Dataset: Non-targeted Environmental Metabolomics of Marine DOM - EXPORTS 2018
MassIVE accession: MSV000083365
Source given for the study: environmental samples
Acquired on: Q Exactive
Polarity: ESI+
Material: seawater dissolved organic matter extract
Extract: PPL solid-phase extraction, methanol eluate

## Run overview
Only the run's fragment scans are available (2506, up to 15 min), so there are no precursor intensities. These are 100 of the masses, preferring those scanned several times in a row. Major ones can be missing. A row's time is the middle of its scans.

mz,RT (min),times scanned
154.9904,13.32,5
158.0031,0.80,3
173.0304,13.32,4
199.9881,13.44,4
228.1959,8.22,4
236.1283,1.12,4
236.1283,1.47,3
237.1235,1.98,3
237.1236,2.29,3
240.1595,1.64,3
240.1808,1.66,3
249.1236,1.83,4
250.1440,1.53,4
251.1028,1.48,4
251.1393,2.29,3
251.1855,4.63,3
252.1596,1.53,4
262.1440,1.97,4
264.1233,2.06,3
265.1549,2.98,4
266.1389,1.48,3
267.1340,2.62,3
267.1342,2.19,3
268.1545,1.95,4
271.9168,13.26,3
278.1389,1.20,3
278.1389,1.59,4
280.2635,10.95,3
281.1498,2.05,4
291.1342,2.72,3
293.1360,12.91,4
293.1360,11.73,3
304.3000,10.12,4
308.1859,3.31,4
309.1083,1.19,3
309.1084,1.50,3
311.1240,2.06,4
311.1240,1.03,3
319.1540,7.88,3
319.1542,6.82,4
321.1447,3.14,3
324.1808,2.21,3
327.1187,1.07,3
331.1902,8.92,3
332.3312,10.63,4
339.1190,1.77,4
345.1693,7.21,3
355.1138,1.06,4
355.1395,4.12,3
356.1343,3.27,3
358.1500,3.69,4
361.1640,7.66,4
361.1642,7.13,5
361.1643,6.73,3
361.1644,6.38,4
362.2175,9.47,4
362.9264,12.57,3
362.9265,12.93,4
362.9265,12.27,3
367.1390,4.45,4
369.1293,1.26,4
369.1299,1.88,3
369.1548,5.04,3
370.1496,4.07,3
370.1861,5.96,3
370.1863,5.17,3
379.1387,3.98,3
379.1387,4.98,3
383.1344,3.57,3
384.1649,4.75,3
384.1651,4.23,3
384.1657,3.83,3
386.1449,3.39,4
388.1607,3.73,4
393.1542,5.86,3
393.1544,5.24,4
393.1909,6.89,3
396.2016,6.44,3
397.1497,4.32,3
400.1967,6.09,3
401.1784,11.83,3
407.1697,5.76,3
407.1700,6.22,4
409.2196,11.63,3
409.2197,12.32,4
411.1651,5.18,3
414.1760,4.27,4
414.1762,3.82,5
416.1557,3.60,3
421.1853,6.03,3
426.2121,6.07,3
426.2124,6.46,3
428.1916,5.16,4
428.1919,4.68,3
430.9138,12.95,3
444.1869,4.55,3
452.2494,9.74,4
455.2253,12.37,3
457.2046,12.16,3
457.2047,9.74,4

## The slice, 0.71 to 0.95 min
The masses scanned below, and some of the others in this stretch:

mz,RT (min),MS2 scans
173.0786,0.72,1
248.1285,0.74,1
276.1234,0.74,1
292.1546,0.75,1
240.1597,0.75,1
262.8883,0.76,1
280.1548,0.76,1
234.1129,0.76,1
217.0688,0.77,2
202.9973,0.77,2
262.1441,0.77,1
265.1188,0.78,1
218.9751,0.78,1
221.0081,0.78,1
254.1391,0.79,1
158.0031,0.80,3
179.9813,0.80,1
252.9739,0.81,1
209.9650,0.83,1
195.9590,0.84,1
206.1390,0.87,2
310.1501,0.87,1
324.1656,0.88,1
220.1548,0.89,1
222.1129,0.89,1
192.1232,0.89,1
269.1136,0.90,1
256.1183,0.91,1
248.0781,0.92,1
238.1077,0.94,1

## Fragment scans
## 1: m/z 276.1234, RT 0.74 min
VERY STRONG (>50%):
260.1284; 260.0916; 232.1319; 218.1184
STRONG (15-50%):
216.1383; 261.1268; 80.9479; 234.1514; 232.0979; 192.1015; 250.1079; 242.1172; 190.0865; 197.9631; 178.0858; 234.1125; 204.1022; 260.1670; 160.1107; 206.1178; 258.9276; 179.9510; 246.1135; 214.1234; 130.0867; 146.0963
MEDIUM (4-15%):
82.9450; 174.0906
Reads as calcium adduct ion (CaC9H22N3O4+). Confidence 0.64.

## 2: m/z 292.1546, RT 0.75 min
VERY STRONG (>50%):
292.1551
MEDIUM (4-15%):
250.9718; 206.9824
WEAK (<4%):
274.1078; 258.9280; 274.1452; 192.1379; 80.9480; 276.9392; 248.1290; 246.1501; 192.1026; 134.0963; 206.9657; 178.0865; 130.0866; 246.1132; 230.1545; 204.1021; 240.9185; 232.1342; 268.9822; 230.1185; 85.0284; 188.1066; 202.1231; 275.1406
Tentative composition C16H22NO4+. A better scan would help confirm this.

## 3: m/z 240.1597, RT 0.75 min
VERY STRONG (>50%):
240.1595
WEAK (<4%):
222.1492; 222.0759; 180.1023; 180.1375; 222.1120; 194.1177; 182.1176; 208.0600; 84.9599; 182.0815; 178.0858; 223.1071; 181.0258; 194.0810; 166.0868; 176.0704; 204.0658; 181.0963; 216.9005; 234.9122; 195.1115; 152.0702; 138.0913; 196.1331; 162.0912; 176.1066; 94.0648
Ion C13H22NO3+, likely [M+H]+ of C13H21NO3; structure open. Confidence 0.72.
Possible structures for C13H21NO3 [M+H]+ (probability):
isoetharine, CCC(NC(C)C)C(O)c1ccc(O)c(O)c1 0.20
2-(hept-6-ynoylamino)-4-methylpentanoic acid, C#CCCCCC(=O)NC(CC(C)C)C(=O)O 0.03
not listed 0.77
Annotated peaks:
94.0648 C6H8N+ loss of C7H14O3
138.0913 C8H12NO+ loss of C5H10O2
152.0702 C8H10NO2+ loss of C5H12O
162.0912 C10H12NO+
166.0868 C9H12NO2+ loss of C4H10O
176.1066 C11H14NO+
178.0858 C10H12NO2+
180.1023 C10H14NO2+ loss of C3H8O
180.1375 C11H18NO+ loss of C2H4O2
182.0815 C9H12NO3+ loss of C4H10
182.1176 C10H16NO2+ loss of C3H6O
194.1177 C11H16NO2+ loss of C2H6O
196.1331 C11H18NO2+ loss of C2H4O
222.1492 C13H20NO2+ loss of H2O
240.1595 precursor

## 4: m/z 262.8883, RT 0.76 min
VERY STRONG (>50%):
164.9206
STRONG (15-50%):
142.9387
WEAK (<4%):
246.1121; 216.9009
Likely inorganic or metal-containing ion. Confidence 0.80.

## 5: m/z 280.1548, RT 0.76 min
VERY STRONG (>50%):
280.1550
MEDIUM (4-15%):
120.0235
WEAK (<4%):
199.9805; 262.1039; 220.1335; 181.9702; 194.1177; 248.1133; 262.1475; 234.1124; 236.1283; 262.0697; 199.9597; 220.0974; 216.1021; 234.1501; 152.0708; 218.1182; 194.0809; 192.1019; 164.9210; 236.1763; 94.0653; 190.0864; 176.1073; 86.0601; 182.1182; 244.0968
Tentative composition C15H22NO4+. A better scan would help confirm this.

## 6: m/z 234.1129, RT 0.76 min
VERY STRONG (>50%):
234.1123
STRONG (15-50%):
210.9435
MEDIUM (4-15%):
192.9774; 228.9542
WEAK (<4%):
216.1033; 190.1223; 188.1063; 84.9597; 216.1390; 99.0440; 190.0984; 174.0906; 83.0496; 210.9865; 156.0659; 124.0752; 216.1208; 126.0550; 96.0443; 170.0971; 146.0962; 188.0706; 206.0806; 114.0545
Tentative composition C13H16NO3+. May be an in-source fragment.

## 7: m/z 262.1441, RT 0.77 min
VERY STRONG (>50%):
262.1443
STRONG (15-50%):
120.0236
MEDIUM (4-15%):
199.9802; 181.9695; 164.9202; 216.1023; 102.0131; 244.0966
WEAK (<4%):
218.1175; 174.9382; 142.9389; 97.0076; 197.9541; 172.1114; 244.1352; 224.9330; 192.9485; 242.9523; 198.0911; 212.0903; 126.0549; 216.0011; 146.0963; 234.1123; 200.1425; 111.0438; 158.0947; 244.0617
Composition C15H20NO3+; not identified further. A better scan would help confirm this.

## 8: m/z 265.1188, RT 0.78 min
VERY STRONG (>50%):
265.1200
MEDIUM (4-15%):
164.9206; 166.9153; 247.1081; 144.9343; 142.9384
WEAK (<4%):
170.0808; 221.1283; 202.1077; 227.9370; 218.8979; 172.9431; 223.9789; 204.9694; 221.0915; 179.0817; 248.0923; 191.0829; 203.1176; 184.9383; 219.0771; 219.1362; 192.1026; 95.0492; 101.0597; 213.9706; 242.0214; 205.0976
Losses from the precursor: H2O to 247.1081, CO2 to 221.1283. Fragments with one fitting formula: 170.0808 C8H12NO3+, 101.0597 C5H9O2+, 95.0492 C6H7O+. Formula: undetermined. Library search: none.

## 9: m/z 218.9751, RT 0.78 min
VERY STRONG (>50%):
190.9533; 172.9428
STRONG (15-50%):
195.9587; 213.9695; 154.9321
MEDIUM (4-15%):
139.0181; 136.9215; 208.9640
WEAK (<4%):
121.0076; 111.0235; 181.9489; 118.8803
Likely inorganic or metal-containing ion. Confidence 0.80.

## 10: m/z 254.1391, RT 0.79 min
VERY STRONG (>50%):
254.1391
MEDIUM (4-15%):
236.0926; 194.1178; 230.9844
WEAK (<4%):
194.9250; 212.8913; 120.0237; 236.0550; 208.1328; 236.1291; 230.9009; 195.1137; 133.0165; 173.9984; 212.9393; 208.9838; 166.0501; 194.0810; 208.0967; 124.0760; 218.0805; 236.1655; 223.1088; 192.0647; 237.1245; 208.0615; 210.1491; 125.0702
Tentative composition C13H20NO4+. This ion alone may not settle the call.

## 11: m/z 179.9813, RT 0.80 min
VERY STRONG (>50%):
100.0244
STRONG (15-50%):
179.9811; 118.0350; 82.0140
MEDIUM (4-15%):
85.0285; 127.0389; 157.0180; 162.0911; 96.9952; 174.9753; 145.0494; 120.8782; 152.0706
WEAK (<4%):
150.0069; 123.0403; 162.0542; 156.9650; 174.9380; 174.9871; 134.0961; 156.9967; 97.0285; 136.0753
Losses from the precursor: SO3 to 100.0244. Formula: undetermined. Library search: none.

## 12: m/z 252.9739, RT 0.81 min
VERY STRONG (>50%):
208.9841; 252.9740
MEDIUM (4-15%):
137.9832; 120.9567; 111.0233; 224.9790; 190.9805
Likely inorganic or metal-containing ion. Confidence 0.80.

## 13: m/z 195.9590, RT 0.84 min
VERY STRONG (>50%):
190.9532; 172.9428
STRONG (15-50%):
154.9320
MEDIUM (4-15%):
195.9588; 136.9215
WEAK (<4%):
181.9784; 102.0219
Likely inorganic or metal-containing ion. Confidence 0.80.

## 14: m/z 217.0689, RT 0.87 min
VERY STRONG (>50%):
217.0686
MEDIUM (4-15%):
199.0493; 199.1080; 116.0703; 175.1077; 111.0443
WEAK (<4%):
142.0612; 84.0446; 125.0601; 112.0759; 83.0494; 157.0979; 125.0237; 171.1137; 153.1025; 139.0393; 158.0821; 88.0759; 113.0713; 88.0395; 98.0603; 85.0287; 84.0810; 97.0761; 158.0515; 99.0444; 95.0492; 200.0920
Fragments with one fitting formula: 142.0612 C5H8N3O2+, 113.0713 C5H9N2O+, 112.0759 C6H10NO+, 98.0603 C5H8NO+, 97.0761 C5H9N2+, 95.0492 C6H7O+, 88.0395 C3H6NO2+, 84.0446 C4H6NO+. Possible markers: 84.0446 (glutamate or glutamine fragment). Formula: undetermined. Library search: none.

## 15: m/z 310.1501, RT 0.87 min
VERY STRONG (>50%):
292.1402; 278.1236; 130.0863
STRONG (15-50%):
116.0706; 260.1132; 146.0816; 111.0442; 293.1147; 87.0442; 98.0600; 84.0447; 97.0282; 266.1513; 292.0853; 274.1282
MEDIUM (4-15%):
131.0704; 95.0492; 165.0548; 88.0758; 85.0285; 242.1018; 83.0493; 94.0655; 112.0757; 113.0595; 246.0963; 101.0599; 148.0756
Ion C12H24NO8+, likely [M+H]+ of C12H23NO8; structure open. Confidence 0.94.
Annotated peaks:
83.0493 C5H7O+
84.0447 C4H6NO+
85.0285 C4H5O2+
87.0442 C4H7O2+
88.0758 C4H10NO+
94.0655 C6H8N+
95.0492 C6H7O+
97.0282 C5H5O2+
98.0600 C5H8NO+
101.0599 C5H9O2+
111.0442 C6H7O2+
112.0757 C6H10NO+ loss of C6H14O7
113.0595 C6H9O2+ loss of C6H15NO6
116.0706 C5H10NO2+ loss of C7H14O6
130.0863 C6H12NO2+ loss of C6H12O6
131.0704 C6H11O3+ loss of C6H13NO5
146.0816 C6H12NO3+ loss of C6H12O5
148.0756 C9H10NO+
165.0548 C9H9O3+
242.1018 C11H16NO5+
260.1132 C11H18NO6+
274.1282 C12H20NO6+ loss of 2 H2O
278.1236 C11H20NO7+ loss of CH4O

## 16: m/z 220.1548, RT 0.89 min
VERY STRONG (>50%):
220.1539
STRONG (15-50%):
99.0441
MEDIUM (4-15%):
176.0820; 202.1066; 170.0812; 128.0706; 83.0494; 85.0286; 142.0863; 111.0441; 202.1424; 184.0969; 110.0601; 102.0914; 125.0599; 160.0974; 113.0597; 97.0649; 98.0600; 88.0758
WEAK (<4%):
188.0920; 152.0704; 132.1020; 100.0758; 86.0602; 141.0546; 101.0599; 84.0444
Ion C10H22NO4+, likely [M+H]+ of C10H21NO4; structure open. Confidence 0.78.
Annotated peaks:
83.0494 C5H7O+
84.0444 C4H6NO+
85.0286 C4H5O2+
86.0602 C4H8NO+ loss of C6H14O3
88.0758 C4H10NO+ loss of C6H12O3
97.0649 C6H9O+
98.0600 C5H8NO+
99.0441 C5H7O2+
100.0758 C5H10NO+ loss of C5H12O3
101.0599 C5H9O2+ loss of C5H13NO2
102.0914 C5H12NO+ loss of C5H10O3
110.0601 C6H8NO+
111.0441 C6H7O2+
113.0597 C6H9O2+
125.0599 C7H9O2+
132.1020 C6H14NO2+ loss of C4H8O2
142.0863 C7H12NO2+
160.0974 C7H14NO3+ loss of C3H8O
220.1539 precursor

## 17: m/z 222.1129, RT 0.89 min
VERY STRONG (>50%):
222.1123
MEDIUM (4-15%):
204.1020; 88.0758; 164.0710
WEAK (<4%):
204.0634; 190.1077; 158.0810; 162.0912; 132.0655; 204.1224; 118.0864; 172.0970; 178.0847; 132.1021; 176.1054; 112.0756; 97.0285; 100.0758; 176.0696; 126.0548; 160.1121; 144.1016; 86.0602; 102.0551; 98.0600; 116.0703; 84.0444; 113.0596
Tentative composition C12H16NO3+. Confidence 0.63.
Annotated peaks:
84.0444 C4H6NO+ loss of C8H10O2
86.0602 C4H8NO+ loss of C8H8O2
88.0758 C4H10NO+ loss of C8H6O2
97.0285 C5H5O2+ loss of C7H11NO
98.0600 C5H8NO+ loss of C7H8O2
100.0758 C5H10NO+ loss of C7H6O2
102.0551 C4H8NO2+ loss of C8H8O
112.0756 C6H10NO+ loss of C6H6O2
113.0596 C6H9O2+ loss of C6H7NO
116.0703 C5H10NO2+ loss of C7H6O
118.0864 C5H12NO2+ loss of C7H4O
126.0548 C6H8NO2+ loss of C6H8O
132.0655 C5H10NO3+ loss of C7H6
158.0810 C7H12NO3+ loss of C5H4
160.1121 C11H14N+ loss of CH2O3
162.0912 C10H12NO+ loss of C2H4O2
164.0710 C9H10NO2+ loss of C3H6O
172.0970 C8H14NO3+ loss of C4H2
204.1020 C12H14NO2+ loss of H2O
222.1123 precursor

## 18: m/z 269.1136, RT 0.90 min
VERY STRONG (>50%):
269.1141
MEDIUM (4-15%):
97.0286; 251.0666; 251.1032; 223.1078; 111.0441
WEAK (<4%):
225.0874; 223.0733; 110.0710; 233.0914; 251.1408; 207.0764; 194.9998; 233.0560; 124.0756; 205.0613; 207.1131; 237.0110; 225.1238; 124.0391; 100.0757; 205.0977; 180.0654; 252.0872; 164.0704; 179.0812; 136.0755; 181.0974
Tentative composition C12H17N2O5+. Confidence 0.81.
Annotated peaks:
97.0286 C5H5O2+ loss of C7H12N2O3
100.0757 C5H10NO+ loss of C7H7NO4
111.0441 C6H7O2+ loss of C6H10N2O3
124.0391 C6H6NO2+ loss of C6H11NO3
124.0756 C7H10NO+ loss of C5H7NO4
136.0755 C8H10NO+ loss of C4H7NO4
164.0704 C9H10NO2+ loss of C3H7NO3
179.0812 C9H11N2O2+ loss of C3H6O3
180.0654 C9H10NO3+ loss of C3H7NO2
181.0974 C9H13N2O2+ loss of C3H4O3
205.0613 C10H9N2O3+
205.0977 C11H13N2O2+ loss of CH2O2 + H2O
207.0764 C10H11N2O3+ loss of C2H6O2
207.1131 C11H15N2O2+ loss of CH2O3
223.1078 C11H15N2O3+ loss of CH2O2
225.0874 C10H13N2O4+ loss of C2H4O
225.1238 C11H17N2O3+ loss of CO2
233.0914 C12H13N2O3+ loss of 2 H2O
251.1032 C12H15N2O4+ loss of H2O
252.0872 C12H14NO5+ loss of NH3
269.1141 precursor

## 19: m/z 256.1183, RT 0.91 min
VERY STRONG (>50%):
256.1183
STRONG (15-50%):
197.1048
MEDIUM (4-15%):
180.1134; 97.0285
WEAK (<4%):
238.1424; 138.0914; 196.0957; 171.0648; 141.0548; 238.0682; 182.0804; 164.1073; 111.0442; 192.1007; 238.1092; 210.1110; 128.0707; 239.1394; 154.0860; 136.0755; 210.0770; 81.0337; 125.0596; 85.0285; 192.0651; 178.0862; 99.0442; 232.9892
Ion C12H18NO5+, likely [M+H]+ of C12H17NO5; structure open. Confidence 0.85.
Annotated peaks:
81.0337 C5H5O+ loss of C7H13NO4
85.0285 C4H5O2+ loss of C8H13NO3
97.0285 C5H5O2+ loss of C7H13NO3
99.0442 C5H7O2+ loss of C7H11NO3
111.0442 C6H7O2+ loss of C6H11NO3
125.0596 C7H9O2+ loss of C5H9NO3
128.0707 C6H10NO2+ loss of C6H8O3
136.0755 C8H10NO+ loss of C4H8O4
138.0914 C8H12NO+ loss of C4H6O4
141.0548 C7H9O3+ loss of C5H9NO2
154.0860 C8H12NO2+ loss of C4H6O3
164.1073 C10H14NO+ loss of C2H4O4
171.0648 C8H11O4+ loss of C4H7NO
178.0862 C10H12NO2+ loss of C2H6O3
182.0804 C9H12NO3+ loss of C3H6O2
192.0651 C10H10NO3+
197.1048 C10H15NO3+•
210.0770 C10H12NO4+ loss of C2H6O
256.1183 precursor

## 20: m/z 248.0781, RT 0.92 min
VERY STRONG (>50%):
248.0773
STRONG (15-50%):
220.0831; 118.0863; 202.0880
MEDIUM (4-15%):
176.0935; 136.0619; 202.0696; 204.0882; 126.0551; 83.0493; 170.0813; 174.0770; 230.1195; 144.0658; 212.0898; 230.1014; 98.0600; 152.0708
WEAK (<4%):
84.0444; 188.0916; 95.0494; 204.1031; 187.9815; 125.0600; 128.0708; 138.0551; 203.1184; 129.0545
[M+H-H2O]+ of C10H11N5O4; best candidate, uncertain: 2-(7H-purin-6-ylamino)pentanedioic acid, O=C(O)CCC(Nc1ncnc2nc[nH]c12)C(=O)O. Confidence 0.51.
Possible structures for C10H11N5O4 [M+H-H2O]+ (probability):
2-(7H-purin-6-ylamino)pentanedioic acid, O=C(O)CCC(Nc1ncnc2nc[nH]c12)C(=O)O 0.51
not listed 0.49
Annotated peaks:
83.0493 C5H7O+ loss of C5H3N5O2
84.0444 C4H6NO+ loss of C6H4N4O2
95.0494 C6H7O+ loss of C4H3N5O2
125.0600 C7H9O2+ loss of C3HN5O
126.0551 C6H8NO2+ loss of C4H2N4O
136.0619 C5H6N5+ loss of C5H4O3
138.0551 C7H8NO2+ loss of C3H2N4O
152.0708 C8H10NO2+ loss of C2N4O
174.0770 C8H8N5+ loss of C2H2O3
176.0935 C8H10N5+ loss of C2O3
204.0882 C9H10N5O+ loss of CO2
220.0831 C9H10N5O2+ loss of CO
248.0773 precursor

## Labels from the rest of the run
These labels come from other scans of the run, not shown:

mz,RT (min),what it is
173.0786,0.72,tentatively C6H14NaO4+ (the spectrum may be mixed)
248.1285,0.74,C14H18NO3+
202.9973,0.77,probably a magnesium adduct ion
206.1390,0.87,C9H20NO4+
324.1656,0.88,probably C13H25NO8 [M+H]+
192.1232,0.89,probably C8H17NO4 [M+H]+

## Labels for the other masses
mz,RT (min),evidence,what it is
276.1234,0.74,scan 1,probably a calcium adduct ion
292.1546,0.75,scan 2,tentatively C16H22NO4+
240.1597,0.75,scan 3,probably C13H21NO3 [M+H]+
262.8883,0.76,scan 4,probably an inorganic or metal-containing ion
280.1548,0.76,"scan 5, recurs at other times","tentatively C15H22NO4+ (perhaps background, or a peak's tail)"
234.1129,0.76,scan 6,tentatively C13H16NO3+
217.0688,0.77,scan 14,unknown
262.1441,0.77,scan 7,probably C15H20NO3+
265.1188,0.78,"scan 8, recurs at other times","unknown (perhaps background, or a peak's tail)"
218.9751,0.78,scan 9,probably an inorganic or metal-containing ion
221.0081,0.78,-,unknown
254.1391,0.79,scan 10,tentatively C13H20NO4+
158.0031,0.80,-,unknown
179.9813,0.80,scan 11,unknown
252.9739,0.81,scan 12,probably an inorganic or metal-containing ion
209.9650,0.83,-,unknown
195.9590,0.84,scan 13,probably an inorganic or metal-containing ion
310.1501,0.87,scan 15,probably C12H23NO8 [M+H]+
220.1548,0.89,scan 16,probably C10H21NO4 [M+H]+
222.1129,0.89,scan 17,tentatively C12H16NO3+
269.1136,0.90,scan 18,tentatively C12H17N2O5+
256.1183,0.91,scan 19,probably C12H17NO5 [M+H]+
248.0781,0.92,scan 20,"tentatively 2-(7H-purin-6-ylamino)pentanedioic acid, C10H11N5O4 [M+H-H2O]+"
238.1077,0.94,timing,probably [M+H-H2O]+ of the molecule that gives 256.1183 (C12H17NO5)

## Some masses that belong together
- At 0.91 min, 2 masses probably come from one molecule, C12H17NO5: 256.1183 [M+H]+ and 238.1077 [M+H-H2O]+.